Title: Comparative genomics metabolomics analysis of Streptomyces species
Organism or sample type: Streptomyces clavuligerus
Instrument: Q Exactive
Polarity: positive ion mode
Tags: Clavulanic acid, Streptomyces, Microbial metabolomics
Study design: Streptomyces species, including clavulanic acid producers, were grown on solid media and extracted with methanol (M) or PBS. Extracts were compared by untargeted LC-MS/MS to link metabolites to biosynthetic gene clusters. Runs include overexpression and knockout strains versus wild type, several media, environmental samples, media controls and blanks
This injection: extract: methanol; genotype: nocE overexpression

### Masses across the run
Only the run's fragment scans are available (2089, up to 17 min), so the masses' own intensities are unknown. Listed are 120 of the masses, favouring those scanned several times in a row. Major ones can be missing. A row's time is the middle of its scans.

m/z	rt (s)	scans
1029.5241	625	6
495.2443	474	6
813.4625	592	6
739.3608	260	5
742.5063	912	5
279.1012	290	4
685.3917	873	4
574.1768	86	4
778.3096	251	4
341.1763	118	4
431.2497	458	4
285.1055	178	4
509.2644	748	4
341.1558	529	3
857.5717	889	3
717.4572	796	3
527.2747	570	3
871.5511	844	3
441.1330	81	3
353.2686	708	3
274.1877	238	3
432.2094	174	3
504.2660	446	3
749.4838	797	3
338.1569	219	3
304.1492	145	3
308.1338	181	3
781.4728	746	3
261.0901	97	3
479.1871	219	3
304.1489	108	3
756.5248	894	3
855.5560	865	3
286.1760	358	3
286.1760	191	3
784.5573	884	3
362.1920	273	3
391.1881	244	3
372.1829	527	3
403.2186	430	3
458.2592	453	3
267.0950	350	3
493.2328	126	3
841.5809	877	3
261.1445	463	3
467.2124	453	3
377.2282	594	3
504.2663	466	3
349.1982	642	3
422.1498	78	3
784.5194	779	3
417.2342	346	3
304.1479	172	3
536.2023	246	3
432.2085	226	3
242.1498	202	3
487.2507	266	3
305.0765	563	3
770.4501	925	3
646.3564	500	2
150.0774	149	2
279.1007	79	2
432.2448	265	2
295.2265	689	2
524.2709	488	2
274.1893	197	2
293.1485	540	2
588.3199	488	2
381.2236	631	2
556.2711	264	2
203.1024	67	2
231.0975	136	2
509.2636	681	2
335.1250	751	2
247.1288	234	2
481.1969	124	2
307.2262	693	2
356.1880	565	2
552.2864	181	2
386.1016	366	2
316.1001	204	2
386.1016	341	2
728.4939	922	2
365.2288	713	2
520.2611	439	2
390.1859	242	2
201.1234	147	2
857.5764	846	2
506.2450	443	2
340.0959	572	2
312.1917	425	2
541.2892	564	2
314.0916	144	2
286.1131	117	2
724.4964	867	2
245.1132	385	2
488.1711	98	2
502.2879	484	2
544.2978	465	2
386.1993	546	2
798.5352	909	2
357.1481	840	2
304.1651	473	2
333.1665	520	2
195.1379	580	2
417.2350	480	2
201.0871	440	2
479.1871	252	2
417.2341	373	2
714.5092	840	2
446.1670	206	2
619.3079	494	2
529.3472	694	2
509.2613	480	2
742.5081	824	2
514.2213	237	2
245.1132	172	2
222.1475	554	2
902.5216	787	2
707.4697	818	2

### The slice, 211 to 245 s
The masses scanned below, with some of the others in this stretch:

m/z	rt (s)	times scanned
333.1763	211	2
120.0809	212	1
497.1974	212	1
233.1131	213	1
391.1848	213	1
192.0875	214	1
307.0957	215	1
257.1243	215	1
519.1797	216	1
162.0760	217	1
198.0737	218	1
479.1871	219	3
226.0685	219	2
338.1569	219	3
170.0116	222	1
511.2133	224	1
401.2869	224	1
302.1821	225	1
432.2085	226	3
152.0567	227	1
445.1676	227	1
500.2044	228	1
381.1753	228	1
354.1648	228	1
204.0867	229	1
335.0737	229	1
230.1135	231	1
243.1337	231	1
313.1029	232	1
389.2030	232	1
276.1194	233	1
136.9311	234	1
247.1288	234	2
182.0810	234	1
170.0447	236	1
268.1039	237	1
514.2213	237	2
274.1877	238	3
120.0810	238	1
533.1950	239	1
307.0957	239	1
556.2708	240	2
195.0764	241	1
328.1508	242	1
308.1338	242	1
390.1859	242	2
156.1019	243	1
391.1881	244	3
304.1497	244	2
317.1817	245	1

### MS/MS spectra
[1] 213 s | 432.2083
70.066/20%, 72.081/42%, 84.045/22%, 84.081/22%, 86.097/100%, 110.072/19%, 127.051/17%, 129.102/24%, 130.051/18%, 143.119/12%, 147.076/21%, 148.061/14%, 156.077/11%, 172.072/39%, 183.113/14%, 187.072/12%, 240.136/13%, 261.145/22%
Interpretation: Likely formula C17H29N5O8 ([M+H]+, ion C17H30N5O8+).
Peak assignments: 261.145: C11H21N2O5+; 240.136: C11H18N3O3+; 187.072: C7H11N2O4+; 183.113: C9H15N2O2+; 172.072: C6H10N3O3+; 156.077: C6H10N3O2+; 148.061: C5H10NO4+; 147.076: C5H11N2O3+; 143.119: C7H15N2O+; 130.051: C5H8NO3+; 129.102: C6H13N2O+; 127.051: C5H7N2O2+; 110.072: C5H8N3+; 86.097: C5H12N+; 84.081: C5H10N+; 84.045: C4H6NO+; 72.081: C4H10N+; 70.066: C4H8N+

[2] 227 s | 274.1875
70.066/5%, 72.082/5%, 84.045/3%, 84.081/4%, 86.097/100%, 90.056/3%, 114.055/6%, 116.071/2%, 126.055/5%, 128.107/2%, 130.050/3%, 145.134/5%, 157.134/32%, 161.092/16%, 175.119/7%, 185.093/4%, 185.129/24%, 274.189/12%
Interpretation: Best ion formula, uncertain: C11H24N5O3+. Another ion of the same compound would help confirm this.
Peak assignments: 274.189: C11H24N5O3+ precursor; 185.129: C9H17N2O2+ (C2H7N3O lost); 175.119: C6H15N4O2+ (C5H9NO lost); 161.092: C6H13N2O3+; 157.134: C8H17N2O+; 145.134: C7H17N2O+; 126.055: C6H8NO2+; 114.055: C5H8NO2+; 86.097: C5H12N+; 72.082: C4H10N+; 70.066: C4H8N+

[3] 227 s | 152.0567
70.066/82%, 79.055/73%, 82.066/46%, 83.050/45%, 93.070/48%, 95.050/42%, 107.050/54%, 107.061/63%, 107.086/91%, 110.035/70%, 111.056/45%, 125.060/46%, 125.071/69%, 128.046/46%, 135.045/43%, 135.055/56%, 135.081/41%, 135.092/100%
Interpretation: Best ion formula, uncertain: C5H6N5O+. Some main peaks are unassigned, so the spectrum may be mixed.

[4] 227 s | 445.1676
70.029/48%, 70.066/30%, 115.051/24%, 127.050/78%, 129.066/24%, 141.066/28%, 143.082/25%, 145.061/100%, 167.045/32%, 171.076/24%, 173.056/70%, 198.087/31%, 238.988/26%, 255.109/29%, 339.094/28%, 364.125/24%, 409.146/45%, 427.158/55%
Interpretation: Precursor loses H2O to 427.158, 2 H2O to 409.146. Fragments with one fitting formula: 173.056 C6H9N2O4+, 171.076 C7H11N2O3+, 145.061 C5H9N2O3+, 143.082 C6H11N2O2+, 141.066 C6H9N2O2+, 129.066 C5H9N2O2+, 127.050 C5H7N2O2+, 115.051 C4H7N2O2+. Formula candidates: C16H25N6O9+, score 0.31.

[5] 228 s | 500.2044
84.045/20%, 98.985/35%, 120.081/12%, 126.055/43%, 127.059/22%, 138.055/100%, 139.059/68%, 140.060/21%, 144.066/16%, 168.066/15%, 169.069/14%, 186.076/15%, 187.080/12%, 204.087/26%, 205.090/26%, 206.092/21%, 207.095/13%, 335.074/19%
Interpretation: Fragments with one fitting formula: 168.066 C8H10NO3+, 144.066 C6H10NO3+, 138.055 C7H8NO2+, 126.055 C6H8NO2+, 120.081 C8H10N+, 84.045 C4H6NO+. Commonly read as 84.045 (glutamate or glutamine fragment), though other structures fit.

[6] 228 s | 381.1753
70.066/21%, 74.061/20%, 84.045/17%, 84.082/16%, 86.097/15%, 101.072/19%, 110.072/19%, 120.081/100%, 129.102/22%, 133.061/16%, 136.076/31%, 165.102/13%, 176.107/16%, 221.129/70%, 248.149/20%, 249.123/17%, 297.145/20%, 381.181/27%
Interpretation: Fragments with one fitting formula: 136.076 C8H10NO+, 129.102 C6H13N2O+, 120.081 C8H10N+, 110.072 C5H8N3+, 101.072 C4H9N2O+, 86.097 C5H12N+, 84.082 C5H10N+, 84.045 C4H6NO+, 74.061 C3H8NO+, 70.066 C4H8N+. Commonly read as 136.076 (tyrosine immonium), 120.081 (phenylalanine immonium), 110.072 (histidine immonium), though other structures fit.

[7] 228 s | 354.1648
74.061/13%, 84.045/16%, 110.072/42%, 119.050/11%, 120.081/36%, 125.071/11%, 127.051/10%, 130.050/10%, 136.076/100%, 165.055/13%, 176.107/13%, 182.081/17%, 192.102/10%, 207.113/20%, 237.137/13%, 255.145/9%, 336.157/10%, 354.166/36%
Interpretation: Fragments with one fitting formula: 136.076 C8H10NO+, 130.050 C5H8NO3+, 127.051 C5H7N2O2+, 125.071 C6H9N2O+, 120.081 C8H10N+, 110.072 C5H8N3+, 84.045 C4H6NO+, 74.061 C3H8NO+. Commonly read as 136.076 (tyrosine immonium), 120.081 (phenylalanine immonium), 110.072 (histidine immonium), though other structures fit. Formula candidates: C16H24N3O6+, score 0.21.

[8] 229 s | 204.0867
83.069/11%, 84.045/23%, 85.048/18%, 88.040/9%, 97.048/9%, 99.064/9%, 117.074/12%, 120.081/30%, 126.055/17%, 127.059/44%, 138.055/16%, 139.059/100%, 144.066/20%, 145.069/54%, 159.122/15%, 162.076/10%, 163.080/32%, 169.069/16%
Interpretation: Ion formula C8H14NO5+; adduct and structure open. A better scan would help confirm this. Some main peaks are unassigned, so the spectrum may be mixed.

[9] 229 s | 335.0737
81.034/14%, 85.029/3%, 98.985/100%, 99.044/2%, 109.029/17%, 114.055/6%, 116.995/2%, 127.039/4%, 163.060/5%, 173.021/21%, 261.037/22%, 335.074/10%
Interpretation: Likely formula C9H19O11P ([M+H]+, ion C9H20O11P+). Class: Glycerophospholipids.
Candidates for C9H19O11P [M+H]+, with the chance of each: Glycerylphosphoinositol, O=P(O)(OCC(O)CO)OC1C(O)C(O)C(O)C(O)C1O: 0.22; O=P(O)(OCC(O)CO)OC1OC(CO)C(O)C(O)C1O: 0.04; O=P(O)(OC(CO)CO)OC1C(O)C(O)C(O)C(O)C1O (in silico): 0.03; other: 0.71
Peak assignments: 335.074: C9H20O11P+ precursor; 261.037: C6H14O9P+ (C3H6O2 lost); 173.021: C3H10O6P+; 163.060: C6H11O5+; 109.029: C6H5O2+; 98.985: H4O4P+; 81.034: C5H5O+

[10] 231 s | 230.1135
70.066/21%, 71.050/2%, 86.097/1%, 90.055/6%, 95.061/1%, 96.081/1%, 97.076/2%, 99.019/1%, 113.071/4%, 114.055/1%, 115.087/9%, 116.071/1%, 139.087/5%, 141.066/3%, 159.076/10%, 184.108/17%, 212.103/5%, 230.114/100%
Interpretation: Ion formula C9H16N3O4+; adduct and structure open. Class: Carboxylic acids and derivatives.
Peak assignments: 230.114: C9H16N3O4+ precursor; 212.103: C9H14N3O3+ (H2O lost); 184.108: C8H14N3O2+ (CH2O2 lost); 159.076: C6H11N2O3+ (C3H5NO lost); 141.066: C6H9N2O2+ (C3H7NO2 lost); 139.087: C7H11N2O+ (C2H5NO3 lost); 116.071: C5H10NO2+; 115.087: C5H11N2O+; 114.055: C5H8NO2+; 113.071: C5H9N2O+; 99.019: C3H3N2O2+; 97.076: C5H9N2+; 96.081: C6H10N+; 95.061: C5H7N2+; 90.055: C3H8NO2+; 86.097: C5H12N+; 71.050: C4H7O+; 70.066: C4H8N+

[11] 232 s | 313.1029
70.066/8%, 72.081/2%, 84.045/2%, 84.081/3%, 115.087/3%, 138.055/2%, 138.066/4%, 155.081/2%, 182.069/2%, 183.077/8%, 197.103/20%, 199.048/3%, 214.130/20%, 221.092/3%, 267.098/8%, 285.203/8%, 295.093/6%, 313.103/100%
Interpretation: Precursor loses H2O to 295.093, CH2O2 to 267.098. Fragments with one fitting formula: 155.081 C7H11N2O2+, 138.066 C6H8N3O+, 138.055 C7H8NO2+, 115.087 C5H11N2O+, 84.081 C5H10N+, 84.045 C4H6NO+, 72.081 C4H10N+, 70.066 C4H8N+. Commonly read as 84.081 (lysine or pipecolate immonium), 70.066 (proline immonium), though other structures fit.

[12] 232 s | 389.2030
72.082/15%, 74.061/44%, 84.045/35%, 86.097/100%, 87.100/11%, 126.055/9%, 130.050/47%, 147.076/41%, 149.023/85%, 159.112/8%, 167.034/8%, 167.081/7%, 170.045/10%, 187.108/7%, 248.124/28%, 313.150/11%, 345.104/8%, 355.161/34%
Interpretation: Likely formula C16H28N4O7 ([M+H]+, ion C16H29N4O7+).
Peak assignments: 355.161: C15H23N4O6+; 313.150: C13H21N4O5+ (C3H8O2 lost); 248.124: C9H18N3O5+; 187.108: C8H15N2O3+; 170.045: C7H8NO4+; 167.081: C8H11N2O2+; 167.034: C8H7O4+; 159.112: C7H15N2O2+; 149.023: C8H5O3+; 147.076: C5H11N2O3+; 130.050: C5H8NO3+; 126.055: C6H8NO2+; 86.097: C5H12N+; 84.045: C4H6NO+; 74.061: C3H8NO+; 72.082: C4H10N+

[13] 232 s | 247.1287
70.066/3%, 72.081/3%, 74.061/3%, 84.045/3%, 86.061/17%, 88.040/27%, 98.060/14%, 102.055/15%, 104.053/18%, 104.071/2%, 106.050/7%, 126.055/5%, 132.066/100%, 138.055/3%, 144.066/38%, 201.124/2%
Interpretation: Likely formula C10H18N2O5 ([M+H]+, ion C10H19N2O5+). Class: Carboxylic acids and derivatives.
Peak assignments: 144.066: C6H10NO3+; 132.066: C5H10NO3+; 126.055: C6H8NO2+; 106.050: C3H8NO3+; 102.055: C4H8NO2+; 98.060: C5H8NO+; 88.040: C3H6NO2+; 86.061: C4H8NO+

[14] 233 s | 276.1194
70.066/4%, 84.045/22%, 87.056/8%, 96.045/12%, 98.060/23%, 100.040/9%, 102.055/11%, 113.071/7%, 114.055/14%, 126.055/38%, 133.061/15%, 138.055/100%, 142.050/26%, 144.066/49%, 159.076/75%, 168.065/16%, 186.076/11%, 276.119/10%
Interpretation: Best ion formula, uncertain: C10H18N3O6+.
Peak assignments: 276.119: C10H18N3O6+ precursor; 186.076: C8H12NO4+ (C2H6N2O2 lost); 168.065: C8H10NO3+; 159.076: C6H11N2O3+; 144.066: C6H10NO3+; 142.050: C6H8NO3+; 138.055: C7H8NO2+; 133.061: C4H9N2O3+; 126.055: C6H8NO2+; 114.055: C5H8NO2+; 113.071: C5H9N2O+; 102.055: C4H8NO2+; 100.040: C4H6NO2+; 98.060: C5H8NO+; 96.045: C5H6NO+; 87.056: C3H7N2O+; 84.045: C4H6NO+; 70.066: C4H8N+

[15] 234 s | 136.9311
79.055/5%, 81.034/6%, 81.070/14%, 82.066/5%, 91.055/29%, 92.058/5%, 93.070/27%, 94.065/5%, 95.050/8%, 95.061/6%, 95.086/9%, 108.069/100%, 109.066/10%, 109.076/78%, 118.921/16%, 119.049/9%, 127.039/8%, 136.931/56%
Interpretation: Precursor loses H2O to 118.921.

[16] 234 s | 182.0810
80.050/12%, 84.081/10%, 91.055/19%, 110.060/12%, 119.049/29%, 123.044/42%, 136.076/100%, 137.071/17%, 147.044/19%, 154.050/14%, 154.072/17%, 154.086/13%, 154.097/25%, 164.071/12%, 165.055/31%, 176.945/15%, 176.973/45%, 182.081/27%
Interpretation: Likely Tyrosine, NC(Cc1ccc(O)cc1)C(=O)O (C9H11NO3, [M+H]+).
Candidates for C9H11NO3 [M+H]+, with the chance of each: Tyrosine, NC(Cc1ccc(O)cc1)C(=O)O: 0.78; other: 0.22
Peak assignments: 182.081: C9H12NO3+ precursor; 165.055: C9H9O3+ (NH3 lost); 164.071: C9H10NO2+ (H2O lost); 154.086: C8H12NO2+ (CO lost); 154.050: C7H8NO3+ (C2H4 lost); 147.044: C9H7O2+ (H2O + NH3 lost); 136.076: C8H10NO+ tyrosine immonium; 123.044: C7H7O2+ (C2H5NO lost); 119.049: C8H7O+ (CH5NO2 lost); 110.060: C6H8NO+ (C3H4O2 lost); 91.055: C7H7+ benzyl/tropylium; 84.081: C5H10N+ (C4H2O3 lost); 80.050: C5H6N+

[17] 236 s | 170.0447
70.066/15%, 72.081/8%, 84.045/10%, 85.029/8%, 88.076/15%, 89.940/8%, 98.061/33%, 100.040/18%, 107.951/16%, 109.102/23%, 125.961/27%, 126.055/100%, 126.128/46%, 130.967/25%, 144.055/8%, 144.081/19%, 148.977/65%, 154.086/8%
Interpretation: Ion formula C7H8NO4+; adduct and structure open. Some main peaks are unassigned, so the spectrum may be mixed.

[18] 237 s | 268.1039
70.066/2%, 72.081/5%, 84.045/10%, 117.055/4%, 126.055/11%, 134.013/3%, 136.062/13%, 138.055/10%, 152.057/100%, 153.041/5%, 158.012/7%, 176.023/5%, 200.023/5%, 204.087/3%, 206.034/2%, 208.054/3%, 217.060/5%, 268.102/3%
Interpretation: Likely formula C10H13N5O4 ([M+H]+, ion C10H14N5O4+). Class: Purine nucleosides.
Candidates for C10H13N5O4 [M+H]+, with the chance of each: 2'-Deoxyguanosine, N=c1nc(O)c2ncn(C3CC(O)C(CO)O3)c2[nH]1: 0.19; O=c1[nH]c(NC2CC(O)C(CO)O2)nc2nc[nH]c12: 0.04; other: 0.77
Peak assignments: 268.102: C10H14N5O4+ precursor; 153.041: C5H5N4O2+; 152.057: C5H6N5O+; 138.055: C7H8NO2+; 136.062: C5H6N5+; 126.055: C6H8NO2+; 84.045: C4H6NO+; 72.081: C4H10N+

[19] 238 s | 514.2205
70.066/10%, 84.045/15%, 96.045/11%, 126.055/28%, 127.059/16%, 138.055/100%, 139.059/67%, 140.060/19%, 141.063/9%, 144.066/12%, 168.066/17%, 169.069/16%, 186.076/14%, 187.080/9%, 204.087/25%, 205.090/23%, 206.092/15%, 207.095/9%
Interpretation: Fragments with one fitting formula: 168.066 C8H10NO3+, 144.066 C6H10NO3+, 138.055 C7H8NO2+, 126.055 C6H8NO2+, 96.045 C5H6NO+, 84.045 C4H6NO+, 70.066 C4H8N+. Commonly read as 84.045 (glutamate or glutamine fragment), though other structures fit.

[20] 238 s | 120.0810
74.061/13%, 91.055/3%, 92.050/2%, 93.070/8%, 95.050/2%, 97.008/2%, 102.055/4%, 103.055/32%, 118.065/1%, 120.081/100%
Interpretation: Ion formula C8H10N+; adduct and structure open. Possibly formed in the source.
Peak assignments: 120.081: C8H10N+ precursor; 103.055: C8H7+ (NH3 lost); 93.070: C7H9+ (HCN lost); 92.050: C6H6N+ (C2H4 lost); 91.055: C7H7+ (CH3N lost)

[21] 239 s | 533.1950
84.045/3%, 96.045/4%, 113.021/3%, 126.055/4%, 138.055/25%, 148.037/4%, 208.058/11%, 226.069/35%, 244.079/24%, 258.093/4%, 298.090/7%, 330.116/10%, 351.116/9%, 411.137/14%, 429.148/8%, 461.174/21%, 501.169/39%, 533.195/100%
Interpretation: Likely formula C20H34N2O13 ([M+Na]+, ion C20H34N2NaO13+). Class: Organooxygen compounds.
Candidates for C20H34N2O13 [M+Na]+, with the chance of each: COC1OC(CO)C(OC2OC(CO)C(O)C(O)C2NC(C)=O)C(OC(C)C(=O)O)C1NC(C)=O (in silico): 0.18; other: 0.82
Peak assignments: 533.195: C20H34N2NaO13+ precursor; 501.169: C19H30N2NaO12+ (CH4O lost); 461.174: C17H30N2NaO11+ (C3H4O2 lost); 429.148: C16H26N2NaO10+; 411.137: C16H24N2NaO9+; 351.116: C14H20N2NaO7+; 330.116: C12H21NNaO8+; 298.090: C11H17NNaO7+; 258.093: C18H12NO+; 244.079: C8H15NNaO6+; 226.069: C8H13NNaO5+; 208.058: C8H11NNaO4+; 148.037: C6H7NNaO2+; 138.055: C7H8NO2+; 126.055: C6H8NO2+; 113.021: C3H6NaO3+; 96.045: C5H6NO+; 84.045: C4H6NO+

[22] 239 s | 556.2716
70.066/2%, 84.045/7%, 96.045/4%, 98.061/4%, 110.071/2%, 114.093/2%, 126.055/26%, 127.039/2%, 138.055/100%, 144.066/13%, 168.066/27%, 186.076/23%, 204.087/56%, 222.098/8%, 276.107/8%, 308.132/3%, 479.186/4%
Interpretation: Likely formula C22H38N2O13 ([M+NH4]+, ion C22H42N3O13+). Class: Organooxygen compounds.
Peak assignments: 276.107: C11H18NO7+; 222.098: C8H16NO6+; 204.087: C8H14NO5+; 186.076: C8H12NO4+; 168.066: C8H10NO3+; 144.066: C6H10NO3+; 138.055: C7H8NO2+; 126.055: C6H8NO2+; 98.061: C5H8NO+; 96.045: C5H6NO+; 84.045: C4H6NO+

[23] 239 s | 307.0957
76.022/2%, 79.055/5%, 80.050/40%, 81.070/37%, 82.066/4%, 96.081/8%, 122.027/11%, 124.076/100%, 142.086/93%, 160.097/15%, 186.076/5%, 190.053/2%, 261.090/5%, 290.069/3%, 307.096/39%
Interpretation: Likely formula C11H18N2O6S ([M+H]+, ion C11H19N2O6S+). Class: Carboxylic acids and derivatives.
Peak assignments: 307.096: C11H19N2O6S+ precursor; 261.090: C10H17N2O4S+ (CH2O2 lost); 186.076: C8H12NO4+; 160.097: C7H14NO3+; 142.086: C7H12NO2+; 124.076: C7H10NO+; 122.027: C3H8NO2S+; 96.081: C6H10N+; 81.070: C6H9+; 80.050: C5H6N+; 79.055: C6H7+

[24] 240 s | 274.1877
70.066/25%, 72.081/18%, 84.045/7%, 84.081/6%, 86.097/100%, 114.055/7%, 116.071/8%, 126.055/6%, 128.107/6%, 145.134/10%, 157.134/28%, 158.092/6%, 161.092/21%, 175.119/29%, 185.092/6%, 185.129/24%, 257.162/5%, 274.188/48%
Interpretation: Formula candidates: C11H24N5O3+, score 0.82. Top candidate: [M+H]+ of C11H23N5O3. Assuming C11H24N5O3+: assigned ions: 185.129 C9H17N2O2+, 185.092 C8H13N2O3+, 175.119 C6H15N4O2+, 161.092 C6H13N2O3+, 158.092 C6H12N3O2+, 157.134 C8H17N2O+, 145.134 C7H17N2O+, 128.107 C7H14NO+, 126.055 C6H8NO2+, 116.071 C5H10NO2+, 114.055 C5H8NO2+, 86.097 C5H12N+, 84.081 C5H10N+, 84.045 C4H6NO+, 72.081 C4H10N+, 70.066 C4H8N+. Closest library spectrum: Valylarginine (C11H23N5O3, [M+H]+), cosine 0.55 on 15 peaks; too weak to name it. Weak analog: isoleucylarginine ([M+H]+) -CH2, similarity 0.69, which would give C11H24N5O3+.

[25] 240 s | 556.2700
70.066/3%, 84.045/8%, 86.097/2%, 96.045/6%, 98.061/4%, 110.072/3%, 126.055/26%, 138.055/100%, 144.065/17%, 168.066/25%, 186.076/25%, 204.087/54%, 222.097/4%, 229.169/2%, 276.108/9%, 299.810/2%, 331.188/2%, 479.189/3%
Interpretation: Likely formula C22H38N2O13 ([M+NH4]+, ion C22H42N3O13+). Class: Organooxygen compounds.
Peak assignments: 276.108: C11H18NO7+; 204.087: C8H14NO5+; 186.076: C8H12NO4+; 168.066: C8H10NO3+; 144.065: C6H10NO3+; 138.055: C7H8NO2+; 126.055: C6H8NO2+; 98.061: C5H8NO+; 96.045: C5H6NO+; 84.045: C4H6NO+

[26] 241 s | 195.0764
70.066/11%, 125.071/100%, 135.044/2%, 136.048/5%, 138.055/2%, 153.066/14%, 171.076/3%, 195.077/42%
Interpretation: Ion formula C9H11N2O3+; adduct and structure open.
Peak assignments: 195.077: C9H11N2O3+ precursor; 153.066: C7H9N2O2+ (C2H2O lost); 125.071: C6H9N2O+ (C3H2O2 lost); 70.066: C4H8N+

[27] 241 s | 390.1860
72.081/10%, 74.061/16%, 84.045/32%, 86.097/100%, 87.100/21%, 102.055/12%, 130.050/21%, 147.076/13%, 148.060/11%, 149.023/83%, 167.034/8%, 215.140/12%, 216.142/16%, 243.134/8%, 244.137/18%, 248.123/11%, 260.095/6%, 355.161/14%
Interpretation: Tentatively Glu-Leu-Glu, CC(C)CC(NC(=O)C(N)CCC(=O)O)C(=O)NC(CCC(=O)O)C(=O)O or a related isomer (C16H27N3O8, [M+H]+). Class: Polypeptides. A better scan would help confirm this.
Peak assignments: 243.134: C11H19N2O4+; 215.140: C10H19N2O3+; 167.034: C8H7O4+; 149.023: C8H5O3+; 148.060: C5H10NO4+; 147.076: C5H11N2O3+; 130.050: C5H8NO3+; 102.055: C4H8NO2+; 86.097: C5H12N+; 84.045: C4H6NO+; 74.061: C3H8NO+; 72.081: C4H10N+

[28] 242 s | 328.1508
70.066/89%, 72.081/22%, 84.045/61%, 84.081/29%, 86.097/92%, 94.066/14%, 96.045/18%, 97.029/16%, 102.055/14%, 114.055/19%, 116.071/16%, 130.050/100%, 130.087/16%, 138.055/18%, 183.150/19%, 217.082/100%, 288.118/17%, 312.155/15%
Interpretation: Likely formula C14H21N3O6 ([M+H]+, ion C14H22N3O6+).
Peak assignments: 217.082: C8H13N2O5+; 183.150: C10H19N2O+; 138.055: C7H8NO2+; 130.087: C6H12NO2+; 130.050: C5H8NO3+; 116.071: C5H10NO2+; 114.055: C5H8NO2+; 102.055: C4H8NO2+; 97.029: C5H5O2+; 96.045: C5H6NO+; 94.066: C6H8N+; 86.097: C5H12N+; 84.081: C5H10N+; 84.045: C4H6NO+; 72.081: C4H10N+; 70.066: C4H8N+

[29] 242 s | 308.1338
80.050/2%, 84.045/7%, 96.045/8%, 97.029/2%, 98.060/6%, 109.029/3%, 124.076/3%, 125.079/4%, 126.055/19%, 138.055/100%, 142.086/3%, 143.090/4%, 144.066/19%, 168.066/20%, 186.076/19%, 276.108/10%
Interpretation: Likely formula C12H21NO8 ([M+H]+, ion C12H22NO8+). Class: Organooxygen compounds.
Candidates for C12H21NO8 [M+H]+, with the chance of each: COC1OC(CO)C(O)C(OC(C)C(=O)O)C1NC(C)=O: 0.47; other: 0.53
Peak assignments: 276.108: C11H18NO7+ (CH4O lost); 186.076: C8H12NO4+; 168.066: C8H10NO3+; 144.066: C6H10NO3+; 138.055: C7H8NO2+; 126.055: C6H8NO2+; 98.060: C5H8NO+; 96.045: C5H6NO+; 84.045: C4H6NO+

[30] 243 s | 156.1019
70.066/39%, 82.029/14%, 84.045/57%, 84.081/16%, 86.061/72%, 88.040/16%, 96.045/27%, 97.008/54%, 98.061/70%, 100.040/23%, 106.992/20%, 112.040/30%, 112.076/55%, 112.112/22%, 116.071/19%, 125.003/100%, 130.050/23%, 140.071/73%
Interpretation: Ion formula C8H14NO2+; adduct and structure open.
Peak assignments: 140.071: C7H10NO2+ (CH4 lost); 116.071: C5H10NO2+ (C3H4 lost); 112.112: C7H14N+ (CO2 lost); 112.076: C6H10NO+ (C2H4O lost); 112.040: C5H6NO2+ (C3H8 lost); 100.040: C4H6NO2+ (C4H8 lost); 98.061: C5H8NO+ (C3H6O lost); 96.045: C5H6NO+ (C3H8O lost); 88.040: C3H6NO2+ (C5H8 lost); 86.061: C4H8NO+ (C4H6O lost); 84.081: C5H10N+ (C3H4O2 lost); 84.045: C4H6NO+ (C4H8O lost); 82.029: C4H4NO+ (C4H10O lost); 70.066: C4H8N+ (C4H6O2 lost)

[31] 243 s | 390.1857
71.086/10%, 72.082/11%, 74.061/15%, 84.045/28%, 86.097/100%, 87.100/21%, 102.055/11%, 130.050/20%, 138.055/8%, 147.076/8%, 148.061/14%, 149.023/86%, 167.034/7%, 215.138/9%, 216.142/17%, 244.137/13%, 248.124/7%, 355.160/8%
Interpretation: Tentatively Glu-Leu-Glu, CC(C)CC(NC(=O)C(N)CCC(=O)O)C(=O)NC(CCC(=O)O)C(=O)O or a related isomer (C16H27N3O8, [M+H]+). Class: Polypeptides. A better scan would help confirm this.
Peak assignments: 248.124: C9H18N3O5+; 167.034: C8H7O4+; 149.023: C8H5O3+; 148.061: C5H10NO4+; 147.076: C5H11N2O3+; 138.055: C7H8NO2+; 130.050: C5H8NO3+; 102.055: C4H8NO2+; 86.097: C5H12N+; 84.045: C4H6NO+; 74.061: C3H8NO+; 72.082: C4H10N+; 71.086: C5H11+

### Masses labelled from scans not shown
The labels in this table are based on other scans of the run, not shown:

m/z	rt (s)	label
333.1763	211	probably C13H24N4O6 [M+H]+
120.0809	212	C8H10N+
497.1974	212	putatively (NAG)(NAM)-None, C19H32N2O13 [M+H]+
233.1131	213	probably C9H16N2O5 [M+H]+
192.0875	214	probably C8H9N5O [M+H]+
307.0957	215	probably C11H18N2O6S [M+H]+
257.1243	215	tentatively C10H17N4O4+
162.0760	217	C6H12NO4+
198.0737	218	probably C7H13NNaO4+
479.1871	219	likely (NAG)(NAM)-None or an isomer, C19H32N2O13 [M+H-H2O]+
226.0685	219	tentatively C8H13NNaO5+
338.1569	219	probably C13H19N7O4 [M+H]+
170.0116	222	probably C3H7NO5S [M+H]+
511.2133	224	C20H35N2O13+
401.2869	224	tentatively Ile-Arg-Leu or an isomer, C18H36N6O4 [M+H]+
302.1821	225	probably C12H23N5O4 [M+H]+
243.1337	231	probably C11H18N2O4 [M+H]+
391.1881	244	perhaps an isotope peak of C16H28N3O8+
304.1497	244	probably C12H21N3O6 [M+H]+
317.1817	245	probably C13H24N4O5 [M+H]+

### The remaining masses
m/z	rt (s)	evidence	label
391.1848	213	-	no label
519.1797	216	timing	probably [M+Na]+ of the molecule that gives 497.1974 (putatively (NAG)(NAM)-None)
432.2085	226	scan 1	probably C17H29N5O8 [M+H]+
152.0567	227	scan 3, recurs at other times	tentatively C5H6N5O+ (the spectrum may be mixed) (perhaps background, or a peak's tail)
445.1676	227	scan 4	no label
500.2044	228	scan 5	no label
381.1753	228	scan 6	no label
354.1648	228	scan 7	no label
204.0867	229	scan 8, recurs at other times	probably C8H14NO5+ (the spectrum may be mixed) (perhaps background, or a peak's tail)
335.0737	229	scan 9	probably C9H19O11P [M+H]+
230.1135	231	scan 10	C9H16N3O4+
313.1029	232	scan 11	no label
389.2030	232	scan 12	probably C16H28N4O7 [M+H]+
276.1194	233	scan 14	tentatively C10H18N3O6+
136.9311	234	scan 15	no label
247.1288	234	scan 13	probably C10H18N2O5 [M+H]+
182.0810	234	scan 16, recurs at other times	likely Tyrosine, C9H11NO3 [M+H]+ (perhaps background, or a peak's tail)
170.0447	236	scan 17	probably C7H8NO4+ (the spectrum may be mixed)
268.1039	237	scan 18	probably C10H13N5O4 [M+H]+
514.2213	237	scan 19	no label
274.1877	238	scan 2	tentatively C11H24N5O3+
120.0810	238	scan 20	C8H10N+
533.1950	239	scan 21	probably C20H34N2O13 [M+Na]+
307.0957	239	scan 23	probably C11H18N2O6S [M+H]+
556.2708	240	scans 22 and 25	probably C22H38N2O13 [M+NH4]+
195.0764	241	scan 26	C9H11N2O3+
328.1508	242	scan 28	probably C14H21N3O6 [M+H]+
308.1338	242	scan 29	probably C12H21NO8 [M+H]+
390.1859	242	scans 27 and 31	tentatively Glu-Leu-Glu or an isomer, C16H27N3O8 [M+H]+
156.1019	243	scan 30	C8H14NO2+

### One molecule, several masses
- At 212 s, 2 masses probably come from one molecule, putatively (NAG)(NAM)-None (C19H32N2O13): 497.1974 [M+H]+ and 519.1797 [M+Na]+.